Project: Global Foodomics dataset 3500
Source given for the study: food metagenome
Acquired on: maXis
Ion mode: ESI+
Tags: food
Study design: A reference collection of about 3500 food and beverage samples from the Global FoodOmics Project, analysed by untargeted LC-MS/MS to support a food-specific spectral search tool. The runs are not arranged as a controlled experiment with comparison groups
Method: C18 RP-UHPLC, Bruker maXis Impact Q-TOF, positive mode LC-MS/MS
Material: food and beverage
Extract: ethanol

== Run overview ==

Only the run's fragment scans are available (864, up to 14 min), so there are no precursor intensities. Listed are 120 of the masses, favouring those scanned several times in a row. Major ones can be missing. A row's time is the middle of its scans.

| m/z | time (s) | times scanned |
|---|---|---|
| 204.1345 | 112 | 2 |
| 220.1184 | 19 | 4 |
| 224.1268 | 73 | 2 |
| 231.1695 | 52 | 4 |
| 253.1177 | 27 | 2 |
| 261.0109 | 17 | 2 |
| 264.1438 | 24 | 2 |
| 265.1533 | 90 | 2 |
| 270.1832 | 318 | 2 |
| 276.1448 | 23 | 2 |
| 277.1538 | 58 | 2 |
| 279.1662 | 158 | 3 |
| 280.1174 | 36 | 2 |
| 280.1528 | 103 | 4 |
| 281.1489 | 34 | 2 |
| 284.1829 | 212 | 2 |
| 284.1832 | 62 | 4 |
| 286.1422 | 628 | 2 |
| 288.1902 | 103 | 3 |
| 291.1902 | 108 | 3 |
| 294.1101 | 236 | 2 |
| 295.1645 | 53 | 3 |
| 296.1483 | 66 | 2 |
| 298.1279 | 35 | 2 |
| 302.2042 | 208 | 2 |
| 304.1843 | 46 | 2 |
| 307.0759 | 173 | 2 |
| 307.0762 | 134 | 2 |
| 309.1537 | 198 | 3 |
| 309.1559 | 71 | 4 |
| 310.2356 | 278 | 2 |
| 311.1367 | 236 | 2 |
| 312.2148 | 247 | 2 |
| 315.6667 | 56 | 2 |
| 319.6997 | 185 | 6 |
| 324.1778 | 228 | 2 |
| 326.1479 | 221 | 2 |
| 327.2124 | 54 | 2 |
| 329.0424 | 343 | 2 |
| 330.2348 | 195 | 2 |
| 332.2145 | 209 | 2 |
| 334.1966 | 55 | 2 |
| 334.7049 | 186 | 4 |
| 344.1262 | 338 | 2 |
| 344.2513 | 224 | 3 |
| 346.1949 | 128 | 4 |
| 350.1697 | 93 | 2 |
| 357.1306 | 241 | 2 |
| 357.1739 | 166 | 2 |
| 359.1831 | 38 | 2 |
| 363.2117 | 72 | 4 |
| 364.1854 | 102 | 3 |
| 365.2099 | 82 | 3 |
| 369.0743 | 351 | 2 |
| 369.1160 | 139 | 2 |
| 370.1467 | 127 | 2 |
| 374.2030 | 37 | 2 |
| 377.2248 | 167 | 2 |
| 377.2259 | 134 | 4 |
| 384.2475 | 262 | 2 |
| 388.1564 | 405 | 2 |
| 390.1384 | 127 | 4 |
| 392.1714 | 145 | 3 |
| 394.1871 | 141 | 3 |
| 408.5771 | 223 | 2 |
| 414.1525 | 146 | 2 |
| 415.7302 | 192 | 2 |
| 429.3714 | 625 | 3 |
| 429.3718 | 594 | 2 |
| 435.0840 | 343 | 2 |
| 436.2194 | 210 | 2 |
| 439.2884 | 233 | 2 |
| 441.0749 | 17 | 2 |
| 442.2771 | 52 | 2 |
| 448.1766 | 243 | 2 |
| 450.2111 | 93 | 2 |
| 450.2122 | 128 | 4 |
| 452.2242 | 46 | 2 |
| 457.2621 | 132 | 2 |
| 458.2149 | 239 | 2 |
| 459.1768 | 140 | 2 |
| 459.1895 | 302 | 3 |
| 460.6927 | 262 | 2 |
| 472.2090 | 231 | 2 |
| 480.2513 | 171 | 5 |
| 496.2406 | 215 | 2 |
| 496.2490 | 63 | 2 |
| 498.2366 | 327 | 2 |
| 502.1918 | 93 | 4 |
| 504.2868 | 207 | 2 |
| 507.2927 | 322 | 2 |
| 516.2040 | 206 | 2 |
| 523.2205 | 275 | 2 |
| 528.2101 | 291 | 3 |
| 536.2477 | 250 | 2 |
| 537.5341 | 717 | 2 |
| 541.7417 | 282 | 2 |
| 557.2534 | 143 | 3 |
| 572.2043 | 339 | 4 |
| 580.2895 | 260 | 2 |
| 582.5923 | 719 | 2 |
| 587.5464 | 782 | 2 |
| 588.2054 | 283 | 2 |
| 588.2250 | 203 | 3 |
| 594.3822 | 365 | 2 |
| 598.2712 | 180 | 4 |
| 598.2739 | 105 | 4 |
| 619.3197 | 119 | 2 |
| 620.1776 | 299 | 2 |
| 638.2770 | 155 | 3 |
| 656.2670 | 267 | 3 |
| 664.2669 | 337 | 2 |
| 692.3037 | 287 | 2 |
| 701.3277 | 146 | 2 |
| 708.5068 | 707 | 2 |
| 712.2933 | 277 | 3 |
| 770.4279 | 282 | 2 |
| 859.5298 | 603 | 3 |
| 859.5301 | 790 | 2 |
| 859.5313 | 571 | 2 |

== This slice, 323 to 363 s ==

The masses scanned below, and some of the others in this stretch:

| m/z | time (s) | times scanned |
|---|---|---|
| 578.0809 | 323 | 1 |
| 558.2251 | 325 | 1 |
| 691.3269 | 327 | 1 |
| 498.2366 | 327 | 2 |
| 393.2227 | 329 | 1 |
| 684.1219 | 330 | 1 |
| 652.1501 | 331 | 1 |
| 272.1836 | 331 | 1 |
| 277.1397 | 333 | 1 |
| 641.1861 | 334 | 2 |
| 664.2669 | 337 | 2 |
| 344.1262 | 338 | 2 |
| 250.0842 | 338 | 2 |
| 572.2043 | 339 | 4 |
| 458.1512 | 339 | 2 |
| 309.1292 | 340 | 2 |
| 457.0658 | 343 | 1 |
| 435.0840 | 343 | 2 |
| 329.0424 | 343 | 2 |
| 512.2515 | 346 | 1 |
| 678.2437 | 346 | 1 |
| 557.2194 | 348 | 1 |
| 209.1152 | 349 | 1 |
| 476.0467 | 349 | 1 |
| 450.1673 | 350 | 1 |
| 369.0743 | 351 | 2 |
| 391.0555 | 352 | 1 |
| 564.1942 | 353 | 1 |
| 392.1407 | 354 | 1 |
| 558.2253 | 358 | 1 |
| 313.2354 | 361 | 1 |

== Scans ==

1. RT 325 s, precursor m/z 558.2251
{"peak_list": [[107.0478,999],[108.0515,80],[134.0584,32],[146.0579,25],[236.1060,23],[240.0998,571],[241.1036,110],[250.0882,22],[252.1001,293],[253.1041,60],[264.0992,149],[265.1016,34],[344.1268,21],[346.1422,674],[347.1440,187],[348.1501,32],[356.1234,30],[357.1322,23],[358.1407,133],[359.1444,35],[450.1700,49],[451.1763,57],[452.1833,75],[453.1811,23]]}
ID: C36H32NO5+; most likely C36H31NO5 as [M+H]+. No structure assigned.
Peak formulas, by exact mass: m/z 107.0478 C7H7O+ | m/z 240.0998 C15H14NO2+ | m/z 252.1001 C16H14NO2+ | m/z 264.0992 C17H14NO2+ | m/z 346.1422 C22H20NO3+ | m/z 358.1407 C23H20NO3+ | m/z 450.1700 C29H24NO4+ | m/z 452.1833 C29H26NO4+
Possible structures for C36H31NO5 [M+H]+ (probability): O=C1c2ccccc2N(Cc2ccccc2O)C1(Cc1ccccc1O)Cc1cc(Cc2ccccc2O)ccc1O (0.12) | O=C1c2ccccc2N(Cc2ccccc2O)C1(Cc1ccccc1O)Cc1cc(O)ccc1Cc1ccccc1O (0.12) | Oc1ccccc1Cc1cc2c(Cc3ccccc3O)c(Cc3ccccc3O)n(Cc3ccccc3O)c2cc1O (in silico) (0.04) | not listed (0.72)

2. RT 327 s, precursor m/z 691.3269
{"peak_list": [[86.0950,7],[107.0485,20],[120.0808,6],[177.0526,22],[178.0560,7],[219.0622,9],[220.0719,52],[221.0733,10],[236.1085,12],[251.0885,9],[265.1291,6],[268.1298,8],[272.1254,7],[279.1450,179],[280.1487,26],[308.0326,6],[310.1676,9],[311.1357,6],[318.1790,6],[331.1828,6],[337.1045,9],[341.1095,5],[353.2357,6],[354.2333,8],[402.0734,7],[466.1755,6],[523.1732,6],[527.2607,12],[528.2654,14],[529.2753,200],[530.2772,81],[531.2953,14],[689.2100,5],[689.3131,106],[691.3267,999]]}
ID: Tentative composition C34H52NaO13+.
Peak formulas, by exact mass: m/z 107.0485 C7H7O+ | m/z 177.0526 C10H9O3+ | m/z 691.3267 C34H52NaO13+ (precursor)

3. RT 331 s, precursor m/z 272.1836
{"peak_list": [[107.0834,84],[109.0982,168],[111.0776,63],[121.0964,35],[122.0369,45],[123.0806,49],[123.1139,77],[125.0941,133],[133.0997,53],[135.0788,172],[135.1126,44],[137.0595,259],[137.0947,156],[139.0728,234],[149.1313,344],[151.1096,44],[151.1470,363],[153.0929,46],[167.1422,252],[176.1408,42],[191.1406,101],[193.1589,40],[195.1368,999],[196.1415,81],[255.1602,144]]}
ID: C14H26NO4+; most likely C14H22O4 as [M+NH4]+. No structure assigned.
Peak formulas, by exact mass: m/z 123.0806 C8H11O+ | m/z 125.0941 C8H13O+ | m/z 133.0997 C10H13+ | m/z 135.0788 C9H11O+ | m/z 137.0595 C8H9O2+ | m/z 137.0947 C9H13O+ | m/z 149.1313 C11H17+ | m/z 151.1096 C10H15O+ | m/z 151.1470 C11H19+ | m/z 167.1422 C11H19O+ | m/z 176.1408 C12H18N+ | m/z 191.1406 C13H19O+ | m/z 195.1368 C12H19O2+ loss of C2H7NO2

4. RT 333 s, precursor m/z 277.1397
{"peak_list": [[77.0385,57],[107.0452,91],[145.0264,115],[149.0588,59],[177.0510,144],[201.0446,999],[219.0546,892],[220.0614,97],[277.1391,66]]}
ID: Comes out with scan 3, and the two masses fit one molecule, C14H22O4, as [M+NH4]+ there and [M+Na]+ here. So this ion is probably C14H22NaO4+.

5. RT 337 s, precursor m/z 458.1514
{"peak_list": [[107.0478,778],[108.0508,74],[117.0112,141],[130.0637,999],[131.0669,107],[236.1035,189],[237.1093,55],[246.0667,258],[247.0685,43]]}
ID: Candidate ion formulas, none certain: C26H24N3O3S+, score 0.11.

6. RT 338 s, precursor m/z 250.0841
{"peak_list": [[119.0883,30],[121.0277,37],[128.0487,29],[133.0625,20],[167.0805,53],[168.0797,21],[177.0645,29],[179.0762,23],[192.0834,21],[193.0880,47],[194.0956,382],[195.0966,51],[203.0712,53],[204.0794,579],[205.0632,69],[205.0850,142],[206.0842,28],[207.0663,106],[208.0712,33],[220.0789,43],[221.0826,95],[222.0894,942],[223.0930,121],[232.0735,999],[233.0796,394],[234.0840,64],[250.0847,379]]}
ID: C16H12NO2+; most likely C16H11NO2 as [M+H]+. No structure assigned.
Peak formulas, by exact mass: m/z 194.0956 C14H12N+ loss of C2O2 | m/z 204.0794 C15H10N+ loss of CH2O2 | m/z 205.0632 C15H9O+ loss of CH3NO | m/z 222.0894 C15H12NO+ loss of CO | m/z 232.0735 C16H10NO+ loss of H2O | m/z 250.0847 C16H12NO2+ (precursor)

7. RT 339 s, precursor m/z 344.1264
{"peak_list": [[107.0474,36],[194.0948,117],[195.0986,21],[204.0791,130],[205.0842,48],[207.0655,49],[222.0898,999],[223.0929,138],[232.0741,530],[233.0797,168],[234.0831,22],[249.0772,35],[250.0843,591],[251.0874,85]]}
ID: C22H18NO3+; most likely C22H17NO3 as [M+H]+. No structure assigned.
Peak formulas, by exact mass: m/z 194.0948 C14H12N+ | m/z 204.0791 C15H10N+ | m/z 222.0898 C15H12NO+ | m/z 232.0741 C16H10NO+ | m/z 250.0843 C16H12NO2+ loss of C6H6O

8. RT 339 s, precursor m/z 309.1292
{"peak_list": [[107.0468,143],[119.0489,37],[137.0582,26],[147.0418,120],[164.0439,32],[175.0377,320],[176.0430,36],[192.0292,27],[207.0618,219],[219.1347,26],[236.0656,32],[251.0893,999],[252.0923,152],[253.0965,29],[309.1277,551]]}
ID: Tentative composition C14H22NaO6+. Another ion of the same compound would help confirm this.

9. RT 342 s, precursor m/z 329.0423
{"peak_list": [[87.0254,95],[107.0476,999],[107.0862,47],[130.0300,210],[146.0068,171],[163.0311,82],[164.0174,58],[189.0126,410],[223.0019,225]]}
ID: Candidate ion formulas, none certain: C12H13N2O7S+, score 0.66. The first would be C12H12N2O7S as [M+H]+. Assuming C12H13N2O7S+: assigned product ions: 223.0019 C5H7N2O6S+, 189.0126 C5H5N2O6+, 164.0174 C4H6NO6+, 163.0311 C8H7N2S+, 146.0068 C4H4NO5+, 130.0300 C5H8NOS+, 107.0476 C7H7O+, 87.0254 C4H7S+.

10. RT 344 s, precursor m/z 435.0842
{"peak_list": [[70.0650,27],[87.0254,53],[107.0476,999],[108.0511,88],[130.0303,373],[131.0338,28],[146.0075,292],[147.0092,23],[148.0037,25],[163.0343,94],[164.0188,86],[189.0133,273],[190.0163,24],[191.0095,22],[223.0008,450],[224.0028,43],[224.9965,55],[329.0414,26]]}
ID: Candidate ion formulas, none certain: C19H19N2O8S+, score 0.16.

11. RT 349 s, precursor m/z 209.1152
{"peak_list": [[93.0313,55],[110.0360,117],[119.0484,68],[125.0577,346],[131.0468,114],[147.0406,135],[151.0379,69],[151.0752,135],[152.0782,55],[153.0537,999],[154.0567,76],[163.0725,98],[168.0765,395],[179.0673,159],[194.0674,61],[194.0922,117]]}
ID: Ion formula C12H17O3+; adduct and structure open. Likely class: Phenol ethers.
Peak formulas, by exact mass: m/z 119.0484 C8H7O+ loss of C4H10O2 | m/z 125.0577 C7H9O2+ loss of C5H8O | m/z 151.0379 C8H7O3+ loss of C4H10 | m/z 151.0752 C9H11O2+ loss of C3H6O | m/z 153.0537 C8H9O3+ loss of C4H8

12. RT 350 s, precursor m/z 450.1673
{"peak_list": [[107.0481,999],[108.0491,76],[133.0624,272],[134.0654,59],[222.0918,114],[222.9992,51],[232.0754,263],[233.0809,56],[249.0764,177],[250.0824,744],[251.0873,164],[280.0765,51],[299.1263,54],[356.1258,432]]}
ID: Candidate ion formulas, none certain: C21H28N3O6S+, score 0.32.

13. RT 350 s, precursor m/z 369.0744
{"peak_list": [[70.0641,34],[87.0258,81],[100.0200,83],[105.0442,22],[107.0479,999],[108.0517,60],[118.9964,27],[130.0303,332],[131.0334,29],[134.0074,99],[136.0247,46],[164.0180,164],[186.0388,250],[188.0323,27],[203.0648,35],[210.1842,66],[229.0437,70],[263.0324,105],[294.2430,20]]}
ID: Candidate ion formulas, none certain: C15H17N2O7S+, score 0.21.

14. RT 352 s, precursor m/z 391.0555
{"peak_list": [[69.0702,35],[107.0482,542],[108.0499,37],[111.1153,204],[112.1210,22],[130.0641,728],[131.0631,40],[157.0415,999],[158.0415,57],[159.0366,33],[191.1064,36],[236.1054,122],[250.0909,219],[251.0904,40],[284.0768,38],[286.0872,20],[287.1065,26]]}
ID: Low-mass fragments fit 130.0641 C9H8N+, 111.1153 C8H15+.

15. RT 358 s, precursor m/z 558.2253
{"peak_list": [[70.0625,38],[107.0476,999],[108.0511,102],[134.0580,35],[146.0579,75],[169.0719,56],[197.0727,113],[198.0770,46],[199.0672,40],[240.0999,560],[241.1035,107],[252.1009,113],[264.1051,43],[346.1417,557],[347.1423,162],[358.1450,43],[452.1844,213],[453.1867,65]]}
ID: C36H32NO5+; most likely C36H31NO5 as [M+H]+. No structure assigned.
Peak formulas, by exact mass: m/z 107.0476 C7H7O+ | m/z 146.0579 C9H8NO+ | m/z 240.0999 C15H14NO2+ | m/z 252.1009 C16H14NO2+ | m/z 346.1417 C22H20NO3+ | m/z 452.1844 C29H26NO4+
Possible structures for C36H31NO5 [M+H]+ (probability): O=C1c2ccccc2N(Cc2ccccc2O)C1(Cc1ccccc1O)Cc1cc(Cc2ccccc2O)ccc1O (0.12) | O=C1c2ccccc2N(Cc2ccccc2O)C1(Cc1ccccc1O)Cc1cc(O)ccc1Cc1ccccc1O (0.12) | Oc1ccccc1Cc1cc2c(Cc3ccccc3O)c(Cc3ccccc3O)n(Cc3ccccc3O)c2cc1O (in silico) (0.04) | not listed (0.72)

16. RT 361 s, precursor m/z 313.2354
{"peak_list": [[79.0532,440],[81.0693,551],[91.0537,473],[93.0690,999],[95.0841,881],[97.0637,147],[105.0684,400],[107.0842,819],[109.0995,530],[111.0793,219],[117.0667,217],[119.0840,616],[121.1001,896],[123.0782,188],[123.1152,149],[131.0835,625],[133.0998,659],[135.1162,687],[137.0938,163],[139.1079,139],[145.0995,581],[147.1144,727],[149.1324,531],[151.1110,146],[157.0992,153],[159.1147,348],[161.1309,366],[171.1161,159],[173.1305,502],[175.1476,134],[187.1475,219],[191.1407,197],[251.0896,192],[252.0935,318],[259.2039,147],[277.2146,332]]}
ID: Ion formula C18H33O4+; adduct and structure open.
Peak formulas, by exact mass: m/z 79.0532 C6H7+ | m/z 81.0693 C6H9+ | m/z 91.0537 C7H7+ | m/z 93.0690 C7H9+ | m/z 95.0841 C7H11+ | m/z 97.0637 C6H9O+ | m/z 105.0684 C8H9+ | m/z 107.0842 C8H11+ | m/z 109.0995 C8H13+ | m/z 111.0793 C7H11O+ | m/z 119.0840 C9H11+ | m/z 121.1001 C9H13+ | m/z 123.1152 C9H15+ | m/z 131.0835 C10H11+ | m/z 133.0998 C10H13+ | m/z 135.1162 C10H15+ | m/z 145.0995 C11H13+ | m/z 149.1324 C11H17+ | m/z 151.1110 C10H15O+ | m/z 157.0992 C12H13+ | m/z 159.1147 C12H15+ | m/z 161.1309 C12H17+ | m/z 171.1161 C13H15+ | m/z 259.2039 C18H27O+ loss of 3 H2O | m/z 277.2146 C18H29O2+ loss of 2 H2O

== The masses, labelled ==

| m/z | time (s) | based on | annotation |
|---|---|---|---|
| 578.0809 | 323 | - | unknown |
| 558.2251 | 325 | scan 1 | probably C36H31NO5 [M+H]+ |
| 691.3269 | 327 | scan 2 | tentatively C34H52NaO13+ |
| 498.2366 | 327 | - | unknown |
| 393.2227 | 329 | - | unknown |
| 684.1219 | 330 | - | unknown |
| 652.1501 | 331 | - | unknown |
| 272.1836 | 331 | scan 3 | probably C14H22O4 [M+NH4]+ |
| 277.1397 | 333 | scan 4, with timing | probably [M+Na]+ of the molecule that gives 272.1836 (C14H22O4) |
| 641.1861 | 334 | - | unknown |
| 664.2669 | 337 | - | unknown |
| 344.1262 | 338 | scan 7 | probably C22H17NO3 [M+H]+ |
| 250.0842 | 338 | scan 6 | probably C16H11NO2 [M+H]+ |
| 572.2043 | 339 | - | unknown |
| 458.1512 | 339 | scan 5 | unknown |
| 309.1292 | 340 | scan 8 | tentatively C14H22NaO6+ |
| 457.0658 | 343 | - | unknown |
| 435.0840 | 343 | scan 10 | unknown |
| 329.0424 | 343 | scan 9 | unknown |
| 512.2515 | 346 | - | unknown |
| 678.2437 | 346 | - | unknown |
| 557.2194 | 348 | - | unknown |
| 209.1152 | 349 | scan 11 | C12H17O3+ |
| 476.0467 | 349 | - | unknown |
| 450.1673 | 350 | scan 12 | unknown |
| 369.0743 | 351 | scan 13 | unknown |
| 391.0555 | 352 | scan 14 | unknown |
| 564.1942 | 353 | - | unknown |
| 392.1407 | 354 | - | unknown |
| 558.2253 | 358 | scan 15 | probably C36H31NO5 [M+H]+ |
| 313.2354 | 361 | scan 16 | C18H33O4+ |

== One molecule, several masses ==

- At 331 s, 2 masses probably come from one molecule, C14H22O4: 272.1836 [M+NH4]+ and 277.1397 [M+Na]+.